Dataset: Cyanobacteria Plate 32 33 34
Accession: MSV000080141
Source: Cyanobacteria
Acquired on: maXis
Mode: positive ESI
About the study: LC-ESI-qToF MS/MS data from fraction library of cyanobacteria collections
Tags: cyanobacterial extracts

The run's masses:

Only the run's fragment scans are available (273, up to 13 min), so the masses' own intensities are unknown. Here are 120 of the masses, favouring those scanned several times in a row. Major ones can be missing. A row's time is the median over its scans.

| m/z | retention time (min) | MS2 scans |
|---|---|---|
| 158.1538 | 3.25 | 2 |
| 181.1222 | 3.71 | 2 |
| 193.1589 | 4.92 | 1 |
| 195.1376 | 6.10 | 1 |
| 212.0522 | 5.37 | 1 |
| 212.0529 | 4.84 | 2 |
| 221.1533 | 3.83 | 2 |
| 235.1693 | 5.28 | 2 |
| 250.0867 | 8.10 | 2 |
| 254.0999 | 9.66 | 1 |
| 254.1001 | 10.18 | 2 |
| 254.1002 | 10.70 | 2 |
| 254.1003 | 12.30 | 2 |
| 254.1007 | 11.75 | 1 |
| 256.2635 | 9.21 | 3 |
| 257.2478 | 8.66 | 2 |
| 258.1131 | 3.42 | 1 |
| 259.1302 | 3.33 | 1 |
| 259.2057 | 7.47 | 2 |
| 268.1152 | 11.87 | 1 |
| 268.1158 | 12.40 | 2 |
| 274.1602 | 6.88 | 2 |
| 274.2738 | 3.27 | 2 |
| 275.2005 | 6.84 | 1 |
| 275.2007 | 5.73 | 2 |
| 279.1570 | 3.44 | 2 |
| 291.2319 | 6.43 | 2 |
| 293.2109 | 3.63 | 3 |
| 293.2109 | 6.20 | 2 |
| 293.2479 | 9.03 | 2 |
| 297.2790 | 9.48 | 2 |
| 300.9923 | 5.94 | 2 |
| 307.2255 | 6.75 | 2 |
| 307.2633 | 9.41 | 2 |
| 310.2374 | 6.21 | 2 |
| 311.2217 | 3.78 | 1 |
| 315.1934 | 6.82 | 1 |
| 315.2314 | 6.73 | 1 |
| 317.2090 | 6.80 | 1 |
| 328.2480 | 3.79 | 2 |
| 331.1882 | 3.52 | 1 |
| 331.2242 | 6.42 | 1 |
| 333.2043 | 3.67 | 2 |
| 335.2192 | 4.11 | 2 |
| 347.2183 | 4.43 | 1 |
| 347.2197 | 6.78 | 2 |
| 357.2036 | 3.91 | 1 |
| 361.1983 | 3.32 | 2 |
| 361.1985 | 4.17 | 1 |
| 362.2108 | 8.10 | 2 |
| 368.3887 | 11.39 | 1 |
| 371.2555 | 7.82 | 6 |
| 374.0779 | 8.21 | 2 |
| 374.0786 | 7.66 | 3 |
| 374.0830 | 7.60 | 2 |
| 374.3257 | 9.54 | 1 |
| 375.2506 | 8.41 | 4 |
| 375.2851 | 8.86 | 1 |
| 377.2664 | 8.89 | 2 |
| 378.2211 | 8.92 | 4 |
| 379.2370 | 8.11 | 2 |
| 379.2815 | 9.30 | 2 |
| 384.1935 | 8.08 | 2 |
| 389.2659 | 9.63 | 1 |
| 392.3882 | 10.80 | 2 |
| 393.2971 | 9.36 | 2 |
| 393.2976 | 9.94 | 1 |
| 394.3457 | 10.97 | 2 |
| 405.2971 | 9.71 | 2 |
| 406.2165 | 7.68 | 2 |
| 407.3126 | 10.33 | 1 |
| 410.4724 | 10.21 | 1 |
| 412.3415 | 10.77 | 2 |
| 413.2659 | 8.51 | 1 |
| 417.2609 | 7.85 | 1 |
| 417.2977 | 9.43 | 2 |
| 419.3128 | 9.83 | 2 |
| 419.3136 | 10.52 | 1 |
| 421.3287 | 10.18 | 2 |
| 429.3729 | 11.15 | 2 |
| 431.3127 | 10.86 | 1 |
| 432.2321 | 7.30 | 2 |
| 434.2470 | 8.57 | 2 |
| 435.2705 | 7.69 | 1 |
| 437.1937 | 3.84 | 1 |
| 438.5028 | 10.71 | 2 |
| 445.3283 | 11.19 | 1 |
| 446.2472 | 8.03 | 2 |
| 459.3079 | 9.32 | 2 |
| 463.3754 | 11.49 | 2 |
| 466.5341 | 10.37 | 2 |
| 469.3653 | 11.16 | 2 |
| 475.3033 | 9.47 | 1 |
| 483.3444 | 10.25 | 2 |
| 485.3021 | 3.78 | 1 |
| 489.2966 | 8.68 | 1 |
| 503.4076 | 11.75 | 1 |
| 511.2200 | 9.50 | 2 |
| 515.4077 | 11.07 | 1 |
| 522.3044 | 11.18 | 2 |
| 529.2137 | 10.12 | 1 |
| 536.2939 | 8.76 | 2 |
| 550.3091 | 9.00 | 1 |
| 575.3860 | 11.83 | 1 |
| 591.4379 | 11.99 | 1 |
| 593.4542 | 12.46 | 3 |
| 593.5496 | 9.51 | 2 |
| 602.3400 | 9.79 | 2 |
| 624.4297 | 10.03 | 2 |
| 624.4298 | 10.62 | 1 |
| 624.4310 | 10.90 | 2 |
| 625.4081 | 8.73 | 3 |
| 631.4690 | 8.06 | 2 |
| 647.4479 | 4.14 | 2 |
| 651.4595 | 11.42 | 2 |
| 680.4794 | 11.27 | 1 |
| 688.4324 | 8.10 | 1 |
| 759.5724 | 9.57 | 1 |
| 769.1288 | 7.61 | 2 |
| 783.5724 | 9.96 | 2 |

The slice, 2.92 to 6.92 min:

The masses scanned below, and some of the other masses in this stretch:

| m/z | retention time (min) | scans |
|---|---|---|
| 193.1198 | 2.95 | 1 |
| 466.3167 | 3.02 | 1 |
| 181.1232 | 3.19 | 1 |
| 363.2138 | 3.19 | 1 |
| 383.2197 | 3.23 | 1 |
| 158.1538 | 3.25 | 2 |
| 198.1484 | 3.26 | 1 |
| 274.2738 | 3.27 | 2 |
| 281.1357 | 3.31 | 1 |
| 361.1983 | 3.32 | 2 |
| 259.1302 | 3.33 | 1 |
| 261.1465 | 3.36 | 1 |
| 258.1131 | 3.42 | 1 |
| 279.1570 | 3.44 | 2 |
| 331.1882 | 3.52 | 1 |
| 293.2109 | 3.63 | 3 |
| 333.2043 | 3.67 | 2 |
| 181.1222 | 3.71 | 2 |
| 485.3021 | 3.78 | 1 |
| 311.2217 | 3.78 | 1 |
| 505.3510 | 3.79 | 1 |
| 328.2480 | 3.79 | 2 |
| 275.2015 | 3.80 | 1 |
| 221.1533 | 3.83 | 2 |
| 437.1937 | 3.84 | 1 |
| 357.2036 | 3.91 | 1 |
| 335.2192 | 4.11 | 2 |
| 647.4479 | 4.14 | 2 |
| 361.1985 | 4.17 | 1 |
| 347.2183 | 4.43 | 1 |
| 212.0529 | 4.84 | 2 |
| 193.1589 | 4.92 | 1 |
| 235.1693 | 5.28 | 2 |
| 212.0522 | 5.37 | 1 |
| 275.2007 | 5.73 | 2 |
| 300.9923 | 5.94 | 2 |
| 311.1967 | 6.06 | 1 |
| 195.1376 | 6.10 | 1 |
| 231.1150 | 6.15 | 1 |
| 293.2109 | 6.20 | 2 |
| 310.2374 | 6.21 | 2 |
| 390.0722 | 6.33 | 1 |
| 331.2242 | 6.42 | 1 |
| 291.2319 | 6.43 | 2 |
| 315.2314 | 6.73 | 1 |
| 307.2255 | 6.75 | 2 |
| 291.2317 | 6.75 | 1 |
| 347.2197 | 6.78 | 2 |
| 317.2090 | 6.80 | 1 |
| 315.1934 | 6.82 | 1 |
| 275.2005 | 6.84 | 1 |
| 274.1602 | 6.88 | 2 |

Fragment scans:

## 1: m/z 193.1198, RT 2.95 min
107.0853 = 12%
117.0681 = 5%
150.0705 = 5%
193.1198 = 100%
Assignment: C10H18NaO2+; most likely C10H18O2 as [M+Na]+. No structure assigned.
Fragment ions:
107.0853: C8H11+
193.1198: precursor

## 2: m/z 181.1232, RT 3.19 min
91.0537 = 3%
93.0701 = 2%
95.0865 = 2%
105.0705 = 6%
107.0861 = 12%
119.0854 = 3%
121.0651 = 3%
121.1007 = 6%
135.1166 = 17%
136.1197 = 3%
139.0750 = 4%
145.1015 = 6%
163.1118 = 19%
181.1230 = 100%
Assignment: C11H16O2, [M+H]+: Dihydroactinidiolide or an isomer (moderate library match). C12(C)CCCC(C)(C)C1=CC(=O)O2. Belongs to Benzofurans.
Fragment ions:
91.0537: C7H7+ (C4H10O2 lost)
93.0701: C7H9+ (C4H8O2 lost)
95.0865: C7H11+ (C4H6O2 lost)
105.0705: C8H9+ (C3H8O2 lost)
107.0861: C8H11+ (C3H6O2 lost)
119.0854: C9H11+ (C2H6O2 lost)
121.0651: C8H9O+ (C3H8O lost)
121.1007: C9H13+ (C2H4O2 lost)
135.1166: C10H15+ (CH2O2 lost)
139.0750: C8H11O2+ (C3H6 lost)
145.1015: C11H13+ (2 H2O lost)
163.1118: C11H15O+ (H2O lost)
181.1230: precursor

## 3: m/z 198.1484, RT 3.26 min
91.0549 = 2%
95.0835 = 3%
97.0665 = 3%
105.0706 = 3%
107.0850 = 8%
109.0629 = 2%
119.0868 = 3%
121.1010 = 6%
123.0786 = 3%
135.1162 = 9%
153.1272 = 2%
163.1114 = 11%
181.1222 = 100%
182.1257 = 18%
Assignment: Elutes with scan 2, and together they fit one molecule, C11H16O2, as [M+H]+ there and [M+NH4]+ here. That would make the ion C11H20NO2+.
Fragment ions:
91.0549: C7H7+
105.0706: C8H9+
107.0850: C8H11+ (C3H9NO2 lost)
121.1010: C9H13+ (C2H7NO2 lost)
135.1162: C10H15+ (CH5NO2 lost)
153.1272: C10H17O+ (CH3NO lost)
163.1114: C11H15O+ (H2O + NH3 lost)
181.1222: C11H17O2+ (NH3 lost)

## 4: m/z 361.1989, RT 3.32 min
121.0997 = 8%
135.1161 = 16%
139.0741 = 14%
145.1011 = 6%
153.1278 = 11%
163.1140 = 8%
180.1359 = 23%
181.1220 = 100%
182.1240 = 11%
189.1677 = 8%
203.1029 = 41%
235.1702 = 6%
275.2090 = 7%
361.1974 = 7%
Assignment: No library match. No formula scored well. Low-mass fragments fit 153.1278 C10H17O+, 145.1011 C11H13+, 135.1161 C10H15+.

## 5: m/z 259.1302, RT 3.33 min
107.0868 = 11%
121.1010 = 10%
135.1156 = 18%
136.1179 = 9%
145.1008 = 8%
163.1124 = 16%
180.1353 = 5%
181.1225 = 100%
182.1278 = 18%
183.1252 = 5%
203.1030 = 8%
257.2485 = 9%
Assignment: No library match. No formula scored well. Low-mass fragments fit 163.1124 C11H15O+, 145.1008 C11H13+, 121.1010 C9H13+.

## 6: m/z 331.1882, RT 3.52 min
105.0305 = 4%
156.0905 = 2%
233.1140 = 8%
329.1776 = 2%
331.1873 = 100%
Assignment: The ion is C18H28NaO4+.
Fragment ions:
105.0305: C5H6NaO+
233.1140: C12H18NaO3+ (C6H10O lost)
331.1873: precursor

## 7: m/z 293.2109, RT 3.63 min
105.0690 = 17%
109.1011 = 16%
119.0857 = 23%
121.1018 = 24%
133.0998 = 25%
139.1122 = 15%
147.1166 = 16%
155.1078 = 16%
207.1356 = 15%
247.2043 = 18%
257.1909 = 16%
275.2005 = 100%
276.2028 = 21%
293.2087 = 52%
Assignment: The ion is C18H29O3+.
Fragment ions:
105.0690: C8H9+ (C10H20O3 lost)
109.1011: C8H13+ (C10H16O3 lost)
119.0857: C9H11+ (C9H18O3 lost)
121.1018: C9H13+ (C9H16O3 lost)
139.1122: C9H15O+ (C9H14O2 lost)
147.1166: C11H15+ (C7H14O3 lost)
247.2043: C17H27O+ (CH2O2 lost)
257.1909: C18H25O+ (2 H2O lost)
275.2005: C18H27O2+ (H2O lost)
293.2087: precursor

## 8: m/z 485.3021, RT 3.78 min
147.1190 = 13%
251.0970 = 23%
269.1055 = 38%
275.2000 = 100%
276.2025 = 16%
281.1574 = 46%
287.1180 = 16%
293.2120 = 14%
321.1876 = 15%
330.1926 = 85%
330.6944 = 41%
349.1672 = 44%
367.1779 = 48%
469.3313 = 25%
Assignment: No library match. No formula scored well.

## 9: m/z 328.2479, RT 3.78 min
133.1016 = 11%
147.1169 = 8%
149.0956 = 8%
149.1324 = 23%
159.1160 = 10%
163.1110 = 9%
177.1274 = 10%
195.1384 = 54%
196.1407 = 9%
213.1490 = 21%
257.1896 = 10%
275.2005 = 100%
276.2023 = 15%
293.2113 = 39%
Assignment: C18H34NO4+; most likely C18H30O4 as [M+NH4]+. No structure assigned.
Fragment ions:
133.1016: C10H13+
147.1169: C11H15+
149.0956: C10H13O+
149.1324: C11H17+ (C7H17NO4 lost)
159.1160: C12H15+
163.1110: C11H15O+
177.1274: C12H17O+
195.1384: C12H19O2+ (C6H15NO2 lost)
213.1490: C12H21O3+ (C6H13NO lost)
257.1896: C18H25O+
275.2005: C18H27O2+ (2 H2O + NH3 lost)
293.2113: C18H29O3+ (H2O + NH3 lost)

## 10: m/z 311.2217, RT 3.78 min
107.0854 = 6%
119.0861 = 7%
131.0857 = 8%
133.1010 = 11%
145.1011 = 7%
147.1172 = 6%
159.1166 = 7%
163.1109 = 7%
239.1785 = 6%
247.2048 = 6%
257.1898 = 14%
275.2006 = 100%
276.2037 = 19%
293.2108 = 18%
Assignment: Elutes with scan 9, and together they fit one molecule, C18H30O4, as [M+NH4]+ there and [M+H]+ here. So this ion is probably C18H31O4+.
Fragment ions:
107.0854: C8H11+
119.0861: C9H11+ (C9H20O4 lost)
131.0857: C10H11+
133.1010: C10H13+ (C8H18O4 lost)
145.1011: C11H13+
147.1172: C11H15+ (C7H16O4 lost)
159.1166: C12H15+
163.1109: C11H15O+ (C7H16O3 lost)
239.1785: C18H23+
247.2048: C17H27O+ (CH2O2 + H2O lost)
257.1898: C18H25O+ (3 H2O lost)
275.2006: C18H27O2+ (2 H2O lost)
293.2108: C18H29O3+ (H2O lost)

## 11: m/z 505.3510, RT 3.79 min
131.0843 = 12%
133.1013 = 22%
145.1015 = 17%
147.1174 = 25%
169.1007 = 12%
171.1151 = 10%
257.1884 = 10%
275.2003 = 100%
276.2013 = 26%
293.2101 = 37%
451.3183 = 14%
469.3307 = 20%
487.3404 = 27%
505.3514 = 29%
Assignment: Tentative composition C30H49O6+.
Fragment ions:
133.1013: C10H13+
145.1015: C11H13+
147.1174: C11H15+
169.1007: C13H13+
257.1884: C18H25O+
275.2003: C18H27O2+
293.2101: C18H29O3+
451.3183: C30H43O3+ (3 H2O lost)
469.3307: C30H45O4+ (2 H2O lost)
487.3404: C30H47O5+ (H2O lost)
505.3514: precursor

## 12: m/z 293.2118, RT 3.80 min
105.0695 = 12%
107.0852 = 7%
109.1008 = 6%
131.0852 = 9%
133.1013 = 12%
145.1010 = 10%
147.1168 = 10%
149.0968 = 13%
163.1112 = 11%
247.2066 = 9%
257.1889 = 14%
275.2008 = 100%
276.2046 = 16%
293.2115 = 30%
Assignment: The ion is C18H29O3+.
Fragment ions:
105.0695: C8H9+ (C10H20O3 lost)
107.0852: C8H11+ (C10H18O3 lost)
109.1008: C8H13+ (C10H16O3 lost)
131.0852: C10H11+ (C8H18O3 lost)
133.1013: C10H13+ (C8H16O3 lost)
145.1010: C11H13+ (C7H16O3 lost)
147.1168: C11H15+ (C7H14O3 lost)
149.0968: C10H13O+ (C8H16O2 lost)
163.1112: C11H15O+ (C7H14O2 lost)
247.2066: C17H27O+ (CH2O2 lost)
257.1889: C18H25O+ (2 H2O lost)
275.2008: C18H27O2+ (H2O lost)
293.2115: precursor

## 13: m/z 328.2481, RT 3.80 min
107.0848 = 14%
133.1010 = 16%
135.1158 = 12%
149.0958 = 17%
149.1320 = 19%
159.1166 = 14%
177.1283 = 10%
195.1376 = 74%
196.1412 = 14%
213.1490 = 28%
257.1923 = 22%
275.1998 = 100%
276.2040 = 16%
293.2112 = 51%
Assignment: C18H34NO4+; most likely C18H30O4 as [M+NH4]+. No structure assigned.
Fragment ions:
107.0848: C8H11+
133.1010: C10H13+
135.1158: C10H15+ (C8H19NO4 lost)
149.0958: C10H13O+
149.1320: C11H17+ (C7H17NO4 lost)
159.1166: C12H15+
177.1283: C12H17O+
195.1376: C12H19O2+ (C6H15NO2 lost)
213.1490: C12H21O3+ (C6H13NO lost)
275.1998: C18H27O2+ (2 H2O + NH3 lost)
293.2112: C18H29O3+ (H2O + NH3 lost)

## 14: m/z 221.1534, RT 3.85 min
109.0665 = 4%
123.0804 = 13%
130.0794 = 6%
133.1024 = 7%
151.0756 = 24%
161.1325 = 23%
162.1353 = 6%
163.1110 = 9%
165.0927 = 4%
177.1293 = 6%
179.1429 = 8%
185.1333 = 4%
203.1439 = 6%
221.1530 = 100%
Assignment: The ion is C14H21O2+.
Fragment ions:
123.0804: C8H11O+ (C6H10O lost)
151.0756: C9H11O2+ (C5H10 lost)
161.1325: C12H17+ (C2H4O2 lost)
163.1110: C11H15O+ (C3H6O lost)
179.1429: C12H19O+ (C2H2O lost)
185.1333: C14H17+ (2 H2O lost)
203.1439: C14H19O+ (H2O lost)
221.1530: precursor

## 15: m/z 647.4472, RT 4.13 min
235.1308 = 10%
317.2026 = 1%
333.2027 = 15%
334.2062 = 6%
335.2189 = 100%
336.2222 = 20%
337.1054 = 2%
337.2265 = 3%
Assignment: Tentative composition C36H64NaO8+.
Fragment ions:
235.1308: C12H20NaO3+
333.2027: C18H30NaO4+
335.2189: C18H32NaO4+

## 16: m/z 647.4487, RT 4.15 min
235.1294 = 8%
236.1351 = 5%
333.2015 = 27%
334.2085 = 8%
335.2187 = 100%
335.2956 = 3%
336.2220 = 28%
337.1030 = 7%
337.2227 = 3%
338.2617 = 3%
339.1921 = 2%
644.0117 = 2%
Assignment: Tentative composition C36H64NaO8+.
Fragment ions:
235.1294: C12H20NaO3+
333.2015: C18H30NaO4+
335.2187: C18H32NaO4+

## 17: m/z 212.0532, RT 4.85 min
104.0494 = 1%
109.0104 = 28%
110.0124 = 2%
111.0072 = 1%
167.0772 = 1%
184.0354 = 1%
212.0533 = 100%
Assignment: The ion is C13H10NS+. Likely class: Benzothiazoles.
Fragment ions:
109.0104: C6H5S+ (C7H5N lost)
212.0533: precursor

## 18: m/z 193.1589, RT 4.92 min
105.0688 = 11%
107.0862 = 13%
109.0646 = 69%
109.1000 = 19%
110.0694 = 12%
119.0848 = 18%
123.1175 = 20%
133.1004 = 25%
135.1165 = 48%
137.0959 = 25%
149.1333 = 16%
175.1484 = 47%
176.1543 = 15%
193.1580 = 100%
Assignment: The ion is C13H21O+.
Fragment ions:
105.0688: C8H9+ (C5H12O lost)
107.0862: C8H11+ (C5H10O lost)
109.0646: C7H9O+ (C6H12 lost)
109.1000: C8H13+ (C5H8O lost)
119.0848: C9H11+ (C4H10O lost)
123.1175: C9H15+ (C4H6O lost)
133.1004: C10H13+ (C3H8O lost)
135.1165: C10H15+ (C3H6O lost)
137.0959: C9H13O+ (C4H8 lost)
149.1333: C11H17+ (C2H4O lost)
175.1484: C13H19+ (H2O lost)
193.1580: precursor
Structure candidates for C13H20O [M+H]+, most likely first:
Ionone, CC(=O)C=CC1C(C)=CCCC1(C)C, p=39%
pseudoionone, CC(=O)C=CC=C(C)CCC=C(C)C, p=10%
7-methyl-4-propan-2-yl-1,3,3a,4,5,7a-hexahydroinden-2-one, CC1=CCC(C(C)C)C2CC(=O)CC12, p=4%
something else, p=47%

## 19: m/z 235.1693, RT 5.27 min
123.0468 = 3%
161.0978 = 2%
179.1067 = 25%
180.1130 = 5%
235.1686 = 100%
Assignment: [M+H]+ of C15H22O2; best candidate, uncertain: 3,5-Ditert-butyl-4-hydroxybenzaldehyde, CC(C)(C)c1cc(C=O)cc(C(C)(C)C)c1O. This scan alone may not settle the call.
Fragment ions:
179.1067: C11H15O2+ (C4H8 lost)
235.1686: precursor
Structure candidates for C15H22O2 [M+H]+, most likely first:
3,5-Ditert-butyl-4-hydroxybenzaldehyde, CC(C)(C)c1cc(C=O)cc(C(C)(C)C)c1O, p=68%
3,5-Di-tert-butylsalicylaldehyde, CC(C)(C)c1cc(C=O)c(O)c(C(C)(C)C)c1, p=17%
something else, p=15%

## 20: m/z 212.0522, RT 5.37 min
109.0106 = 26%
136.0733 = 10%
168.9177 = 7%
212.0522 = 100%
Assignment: Tentative composition C13H10NS+.
Fragment ions:
109.0106: C6H5S+ (C7H5N lost)
212.0522: precursor

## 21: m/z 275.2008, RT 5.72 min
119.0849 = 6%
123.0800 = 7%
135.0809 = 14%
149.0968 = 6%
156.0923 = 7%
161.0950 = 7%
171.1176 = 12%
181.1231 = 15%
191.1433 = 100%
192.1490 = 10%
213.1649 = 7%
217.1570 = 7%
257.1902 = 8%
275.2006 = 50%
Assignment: The ion is C18H27O2+.
Fragment ions:
119.0849: C9H11+ (C9H16O2 lost)
123.0800: C8H11O+ (C10H16O lost)
135.0809: C9H11O+ (C9H16O lost)
149.0968: C10H13O+ (C8H14O lost)
161.0950: C11H13O+ (C7H14O lost)
171.1176: C13H15+ (C5H12O2 lost)
181.1231: C11H17O2+ (C7H10 lost)
191.1433: C13H19O+ (C5H8O lost)
213.1649: C16H21+ (C2H6O2 lost)
257.1902: C18H25O+ (H2O lost)
275.2006: precursor

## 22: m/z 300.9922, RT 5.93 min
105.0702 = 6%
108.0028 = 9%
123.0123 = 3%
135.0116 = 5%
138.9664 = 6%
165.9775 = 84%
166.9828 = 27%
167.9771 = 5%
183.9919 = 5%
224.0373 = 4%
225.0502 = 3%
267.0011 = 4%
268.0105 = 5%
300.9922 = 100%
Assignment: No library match. Tentative formulas, best first: C10H6FN2O6S+, score 0.74. If right, neutral C10H5FN2O6S, [M+H]+.

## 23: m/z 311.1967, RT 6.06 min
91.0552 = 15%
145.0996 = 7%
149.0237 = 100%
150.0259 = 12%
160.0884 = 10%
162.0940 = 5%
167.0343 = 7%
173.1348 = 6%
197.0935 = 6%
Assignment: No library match. Tentative formulas, best first: C16H27N2O4+, score 0.41. Low-mass fragments fit 91.0552 C7H7+.

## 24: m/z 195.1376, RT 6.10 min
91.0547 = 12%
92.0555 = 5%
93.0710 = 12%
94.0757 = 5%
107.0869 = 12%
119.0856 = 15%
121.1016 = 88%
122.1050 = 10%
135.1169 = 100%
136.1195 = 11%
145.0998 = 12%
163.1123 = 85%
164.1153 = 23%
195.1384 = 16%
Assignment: The ion is C12H19O2+.
Fragment ions:
91.0547: C7H7+ (C5H12O2 lost)
119.0856: C9H11+ (C3H8O2 lost)
121.1016: C9H13+ (C3H6O2 lost)
135.1169: C10H15+ (C2H4O2 lost)
163.1123: C11H15O+ (CH4O lost)
195.1384: precursor

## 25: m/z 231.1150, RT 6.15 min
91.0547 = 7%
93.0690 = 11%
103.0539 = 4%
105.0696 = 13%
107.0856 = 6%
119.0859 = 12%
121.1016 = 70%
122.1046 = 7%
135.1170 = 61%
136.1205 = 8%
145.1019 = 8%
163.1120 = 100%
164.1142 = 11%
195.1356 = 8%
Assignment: Tentative composition C12H20ClO2+.
Fragment ions:
91.0547: C7H7+
93.0690: C7H9+ (C5H11ClO2 lost)
103.0539: C8H7+
105.0696: C8H9+
107.0856: C8H11+ (C4H9ClO2 lost)
119.0859: C9H11+
121.1016: C9H13+ (C3H7ClO2 lost)
135.1170: C10H15+ (C2H5ClO2 lost)
145.1019: C11H13+
163.1120: C11H15O+

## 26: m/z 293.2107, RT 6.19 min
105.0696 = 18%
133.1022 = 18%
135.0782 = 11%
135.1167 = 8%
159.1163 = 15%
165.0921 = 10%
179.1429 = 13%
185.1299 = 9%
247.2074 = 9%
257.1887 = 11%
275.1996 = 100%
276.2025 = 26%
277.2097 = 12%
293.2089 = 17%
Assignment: The ion is C18H29O3+.
Fragment ions:
105.0696: C8H9+ (C10H20O3 lost)
133.1022: C10H13+ (C8H16O3 lost)
135.1167: C10H15+ (C8H14O3 lost)
159.1163: C12H15+ (C6H14O3 lost)
179.1429: C12H19O+ (C6H10O2 lost)
257.1887: C18H25O+ (2 H2O lost)
275.1996: C18H27O2+ (H2O lost)
293.2089: precursor

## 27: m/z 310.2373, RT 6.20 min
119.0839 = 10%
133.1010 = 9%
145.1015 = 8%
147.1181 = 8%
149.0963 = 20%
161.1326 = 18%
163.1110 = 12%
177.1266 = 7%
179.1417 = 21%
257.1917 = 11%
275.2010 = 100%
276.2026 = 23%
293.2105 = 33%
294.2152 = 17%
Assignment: C18H32NO3+; most likely C18H28O3 as [M+NH4]+. No structure assigned.
Fragment ions:
133.1010: C10H13+ (C8H19NO3 lost)
145.1015: C11H13+
149.0963: C10H13O+ (C8H19NO2 lost)
161.1326: C12H17+ (C6H15NO3 lost)
163.1110: C11H15O+ (C7H17NO2 lost)
177.1266: C12H17O+ (C6H15NO2 lost)
275.2010: C18H27O2+ (H2O + NH3 lost)
293.2105: C18H29O3+ (NH3 lost)
Structure candidates for C18H28O3 [M+NH4]+, most likely first:
FA 18:4+1O, CCC=CCC1C(=O)C=CC1CCCCCCCC(=O)O, p=11%
something else, p=89%

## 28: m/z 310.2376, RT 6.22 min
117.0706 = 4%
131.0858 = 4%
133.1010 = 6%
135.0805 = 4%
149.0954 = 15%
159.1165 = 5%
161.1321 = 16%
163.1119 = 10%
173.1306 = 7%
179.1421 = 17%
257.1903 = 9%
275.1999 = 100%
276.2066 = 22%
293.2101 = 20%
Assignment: The ion is C18H32NO3+.
Fragment ions:
131.0858: C10H11+
133.1010: C10H13+ (C8H19NO3 lost)
149.0954: C10H13O+ (C8H19NO2 lost)
159.1165: C12H15+
161.1321: C12H17+ (C6H15NO3 lost)
163.1119: C11H15O+ (C7H17NO2 lost)
179.1421: C12H19O+ (C6H13NO2 lost)
257.1903: C18H25O+ (2 H2O + NH3 lost)
275.1999: C18H27O2+ (H2O + NH3 lost)
276.2066: C18H28O2+•
293.2101: C18H29O3+ (NH3 lost)

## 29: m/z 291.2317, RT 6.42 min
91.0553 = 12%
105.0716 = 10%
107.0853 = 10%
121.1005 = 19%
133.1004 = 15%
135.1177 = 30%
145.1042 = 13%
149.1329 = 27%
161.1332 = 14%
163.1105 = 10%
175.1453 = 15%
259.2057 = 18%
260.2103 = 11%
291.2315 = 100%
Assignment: The ion is C19H31O2+.
Fragment ions:
91.0553: C7H7+
107.0853: C8H11+ (C11H20O2 lost)
121.1005: C9H13+ (C10H18O2 lost)
133.1004: C10H13+ (C9H18O2 lost)
135.1177: C10H15+ (C9H16O2 lost)
149.1329: C11H17+ (C8H14O2 lost)
161.1332: C12H17+ (C7H14O2 lost)
163.1105: C11H15O+ (C8H16O lost)
259.2057: C18H27O+ (CH4O lost)
291.2315: precursor
Structure candidates for C19H30O2 [M+H]+, most likely first:
4-Androstenediol, CC12CCC(O)C=C1CCC1C2CCC2(C)C(O)CCC12, p=7%
something else, p=93%

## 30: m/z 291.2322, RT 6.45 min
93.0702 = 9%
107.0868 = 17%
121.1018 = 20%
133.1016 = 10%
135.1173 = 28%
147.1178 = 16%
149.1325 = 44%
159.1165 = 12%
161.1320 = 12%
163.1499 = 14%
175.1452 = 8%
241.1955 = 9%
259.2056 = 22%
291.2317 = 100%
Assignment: The ion is C19H31O2+.
Fragment ions:
93.0702: C7H9+ (C12H22O2 lost)
121.1018: C9H13+ (C10H18O2 lost)
133.1016: C10H13+ (C9H18O2 lost)
135.1173: C10H15+ (C9H16O2 lost)
147.1178: C11H15+ (C8H16O2 lost)
149.1325: C11H17+ (C8H14O2 lost)
159.1165: C12H15+ (C7H16O2 lost)
161.1320: C12H17+ (C7H14O2 lost)
241.1955: C18H25+
259.2056: C18H27O+ (CH4O lost)
291.2317: precursor

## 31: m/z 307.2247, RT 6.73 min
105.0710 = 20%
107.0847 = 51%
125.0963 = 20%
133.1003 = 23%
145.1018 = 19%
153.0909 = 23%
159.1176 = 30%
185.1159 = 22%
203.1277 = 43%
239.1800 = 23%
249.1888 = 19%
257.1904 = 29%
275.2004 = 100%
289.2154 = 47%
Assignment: The ion is C19H31O3+. This scan alone may not settle the call.
Fragment ions:
107.0847: C8H11+
125.0963: C8H13O+ (C11H18O2 lost)
133.1003: C10H13+ (C9H18O3 lost)
145.1018: C11H13+ (C8H18O3 lost)
153.0909: C9H13O2+ (C10H18O lost)
159.1176: C12H15+ (C7H16O3 lost)
185.1159: C10H17O3+ (C9H14 lost)
239.1800: C18H23+
257.1904: C18H25O+
275.2004: C18H27O2+ (CH4O lost)
289.2154: C19H29O2+ (H2O lost)

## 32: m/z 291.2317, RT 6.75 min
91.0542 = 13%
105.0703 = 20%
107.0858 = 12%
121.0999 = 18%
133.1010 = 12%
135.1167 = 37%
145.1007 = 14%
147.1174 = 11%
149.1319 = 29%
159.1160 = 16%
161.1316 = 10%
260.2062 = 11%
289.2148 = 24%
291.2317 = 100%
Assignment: Tentative composition C19H31O2+.
Fragment ions:
91.0542: C7H7+
105.0703: C8H9+ (C11H22O2 lost)
107.0858: C8H11+ (C11H20O2 lost)
133.1010: C10H13+ (C9H18O2 lost)
135.1167: C10H15+ (C9H16O2 lost)
145.1007: C11H13+ (C8H18O2 lost)
147.1174: C11H15+ (C8H16O2 lost)
149.1319: C11H17+ (C8H14O2 lost)
159.1160: C12H15+ (C7H16O2 lost)
161.1316: C12H17+ (C7H14O2 lost)
291.2317: precursor

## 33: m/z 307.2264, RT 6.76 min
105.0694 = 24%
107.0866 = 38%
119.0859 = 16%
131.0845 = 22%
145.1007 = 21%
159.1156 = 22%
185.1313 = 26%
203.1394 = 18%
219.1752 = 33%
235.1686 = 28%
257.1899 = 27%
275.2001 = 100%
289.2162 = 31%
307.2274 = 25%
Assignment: The ion is C19H31O3+.
Fragment ions:
105.0694: C8H9+
119.0859: C9H11+ (C10H20O3 lost)
131.0845: C10H11+ (C9H20O3 lost)
145.1007: C11H13+ (C8H18O3 lost)
159.1156: C12H15+ (C7H16O3 lost)
219.1752: C15H23O+ (C4H8O2 lost)
235.1686: C15H23O2+ (C4H8O lost)
257.1899: C18H25O+
275.2001: C18H27O2+ (CH4O lost)
289.2162: C19H29O2+ (H2O lost)
307.2274: precursor

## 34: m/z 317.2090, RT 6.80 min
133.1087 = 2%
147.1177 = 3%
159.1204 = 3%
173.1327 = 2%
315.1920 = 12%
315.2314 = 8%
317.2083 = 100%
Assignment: Tentative composition C18H30NaO3+.

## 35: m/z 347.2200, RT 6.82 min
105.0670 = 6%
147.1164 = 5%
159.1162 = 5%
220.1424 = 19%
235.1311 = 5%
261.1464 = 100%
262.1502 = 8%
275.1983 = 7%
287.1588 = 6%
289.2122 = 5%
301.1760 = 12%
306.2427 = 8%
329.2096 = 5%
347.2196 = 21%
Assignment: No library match. Tentative formulas, best first: C19H32NaO4+, score 0.36. Losses from the precursor: C2H6O to 301.1760. Low-mass fragments fit 159.1162 C12H15+.

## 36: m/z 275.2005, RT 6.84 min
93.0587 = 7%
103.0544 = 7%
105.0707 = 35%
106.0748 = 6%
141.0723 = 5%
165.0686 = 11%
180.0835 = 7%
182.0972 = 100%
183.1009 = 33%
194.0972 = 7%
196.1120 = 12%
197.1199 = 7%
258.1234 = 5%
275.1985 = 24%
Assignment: Tentative composition C18H27O2+.

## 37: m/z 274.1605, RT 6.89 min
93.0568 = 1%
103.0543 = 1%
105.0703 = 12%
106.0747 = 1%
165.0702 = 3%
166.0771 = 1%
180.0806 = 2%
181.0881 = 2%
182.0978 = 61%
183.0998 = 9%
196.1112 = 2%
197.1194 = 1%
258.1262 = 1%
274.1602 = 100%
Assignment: The ion is C20H20N+.

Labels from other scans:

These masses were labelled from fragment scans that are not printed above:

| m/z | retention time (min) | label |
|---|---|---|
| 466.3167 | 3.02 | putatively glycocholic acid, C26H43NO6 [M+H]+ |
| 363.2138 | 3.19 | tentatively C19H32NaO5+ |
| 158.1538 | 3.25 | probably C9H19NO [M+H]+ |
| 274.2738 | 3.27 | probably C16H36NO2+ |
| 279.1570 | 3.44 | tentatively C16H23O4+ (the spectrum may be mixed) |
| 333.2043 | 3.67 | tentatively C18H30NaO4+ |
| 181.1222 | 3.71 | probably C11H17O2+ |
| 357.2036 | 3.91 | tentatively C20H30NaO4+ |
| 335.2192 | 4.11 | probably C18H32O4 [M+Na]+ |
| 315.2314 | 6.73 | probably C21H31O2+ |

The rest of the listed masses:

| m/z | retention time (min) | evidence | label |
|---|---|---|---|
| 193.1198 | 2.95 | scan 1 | probably C10H18O2 [M+Na]+ |
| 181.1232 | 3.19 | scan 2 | tentatively Dihydroactinidiolide or an isomer, C11H16O2 [M+H]+ |
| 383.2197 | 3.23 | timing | probably [2M+Na]+ of the molecule that gives 181.1232 (tentatively Dihydroactinidiolide or an isomer) |
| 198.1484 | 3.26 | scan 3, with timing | probably [M+NH4]+ of the molecule that gives 181.1232 (tentatively Dihydroactinidiolide or an isomer) |
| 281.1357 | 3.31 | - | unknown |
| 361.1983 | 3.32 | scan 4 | unknown |
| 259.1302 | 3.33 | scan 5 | unknown |
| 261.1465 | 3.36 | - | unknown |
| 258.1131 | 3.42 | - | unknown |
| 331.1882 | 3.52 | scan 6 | C18H28NaO4+ |
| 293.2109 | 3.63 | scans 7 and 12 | C18H29O3+ |
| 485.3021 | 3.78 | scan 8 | unknown |
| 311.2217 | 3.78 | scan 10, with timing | probably [M+H]+ of the molecule that gives 328.2480 (C18H30O4) |
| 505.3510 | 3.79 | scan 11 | tentatively C30H49O6+ |
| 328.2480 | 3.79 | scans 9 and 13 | probably C18H30O4 [M+NH4]+ |
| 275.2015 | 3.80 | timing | probably [M+H-2H2O]+ of the molecule that gives 328.2480 (C18H30O4) |
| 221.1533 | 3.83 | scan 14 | C14H21O2+ |
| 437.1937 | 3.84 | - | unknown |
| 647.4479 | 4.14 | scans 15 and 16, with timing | probably [2M+Na]+ of the molecule that gives 335.2192 (C18H32O4) |
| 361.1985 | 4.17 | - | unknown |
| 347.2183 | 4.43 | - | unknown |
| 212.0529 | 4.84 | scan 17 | C13H10NS+ |
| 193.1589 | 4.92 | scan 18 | C13H21O+ |
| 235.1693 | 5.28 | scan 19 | tentatively 3,5-Ditert-butyl-4-hydroxybenzaldehyde, C15H22O2 [M+H]+, usually a lab contaminant |
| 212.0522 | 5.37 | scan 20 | tentatively C13H10NS+ |
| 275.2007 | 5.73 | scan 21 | C18H27O2+ |
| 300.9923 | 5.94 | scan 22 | unknown |
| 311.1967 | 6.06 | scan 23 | unknown |
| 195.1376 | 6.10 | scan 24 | C12H19O2+ |
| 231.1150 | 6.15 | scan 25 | tentatively C12H20ClO2+ |
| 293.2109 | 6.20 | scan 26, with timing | probably [M+H]+ of the molecule that gives 310.2374 (C18H28O3) |
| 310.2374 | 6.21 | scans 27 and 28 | probably C18H28O3 [M+NH4]+ |
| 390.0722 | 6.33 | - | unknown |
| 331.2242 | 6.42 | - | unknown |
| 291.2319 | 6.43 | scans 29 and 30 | C19H31O2+ |
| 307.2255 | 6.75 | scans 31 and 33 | probably C19H31O3+ |
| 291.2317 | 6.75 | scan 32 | tentatively C19H31O2+ |
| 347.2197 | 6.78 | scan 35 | unknown |
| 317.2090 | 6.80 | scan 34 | tentatively C18H30NaO3+ |
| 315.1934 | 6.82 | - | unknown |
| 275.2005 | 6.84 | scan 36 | tentatively C18H27O2+ |
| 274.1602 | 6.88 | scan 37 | probably C20H20N+ |

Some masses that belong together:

- At 3.19 min, 3 masses probably come from one molecule, tentatively Dihydroactinidiolide or an isomer (C11H16O2): 181.1232 [M+H]+, 198.1484 [M+NH4]+ and 383.2197 [2M+Na]+.
- At 3.79 min, 3 masses probably come from one molecule, C18H30O4: 328.2480 [M+NH4]+, 311.2217 [M+H]+ and 275.2015 [M+H-2H2O]+.
- At 4.11 min, 2 masses probably come from one molecule, C18H32O4: 335.2192 [M+Na]+ and 647.4479 [2M+Na]+.
- At 6.21 min, 2 masses probably come from one molecule, C18H28O3: 310.2374 [M+NH4]+ and 293.2109 [M+H]+.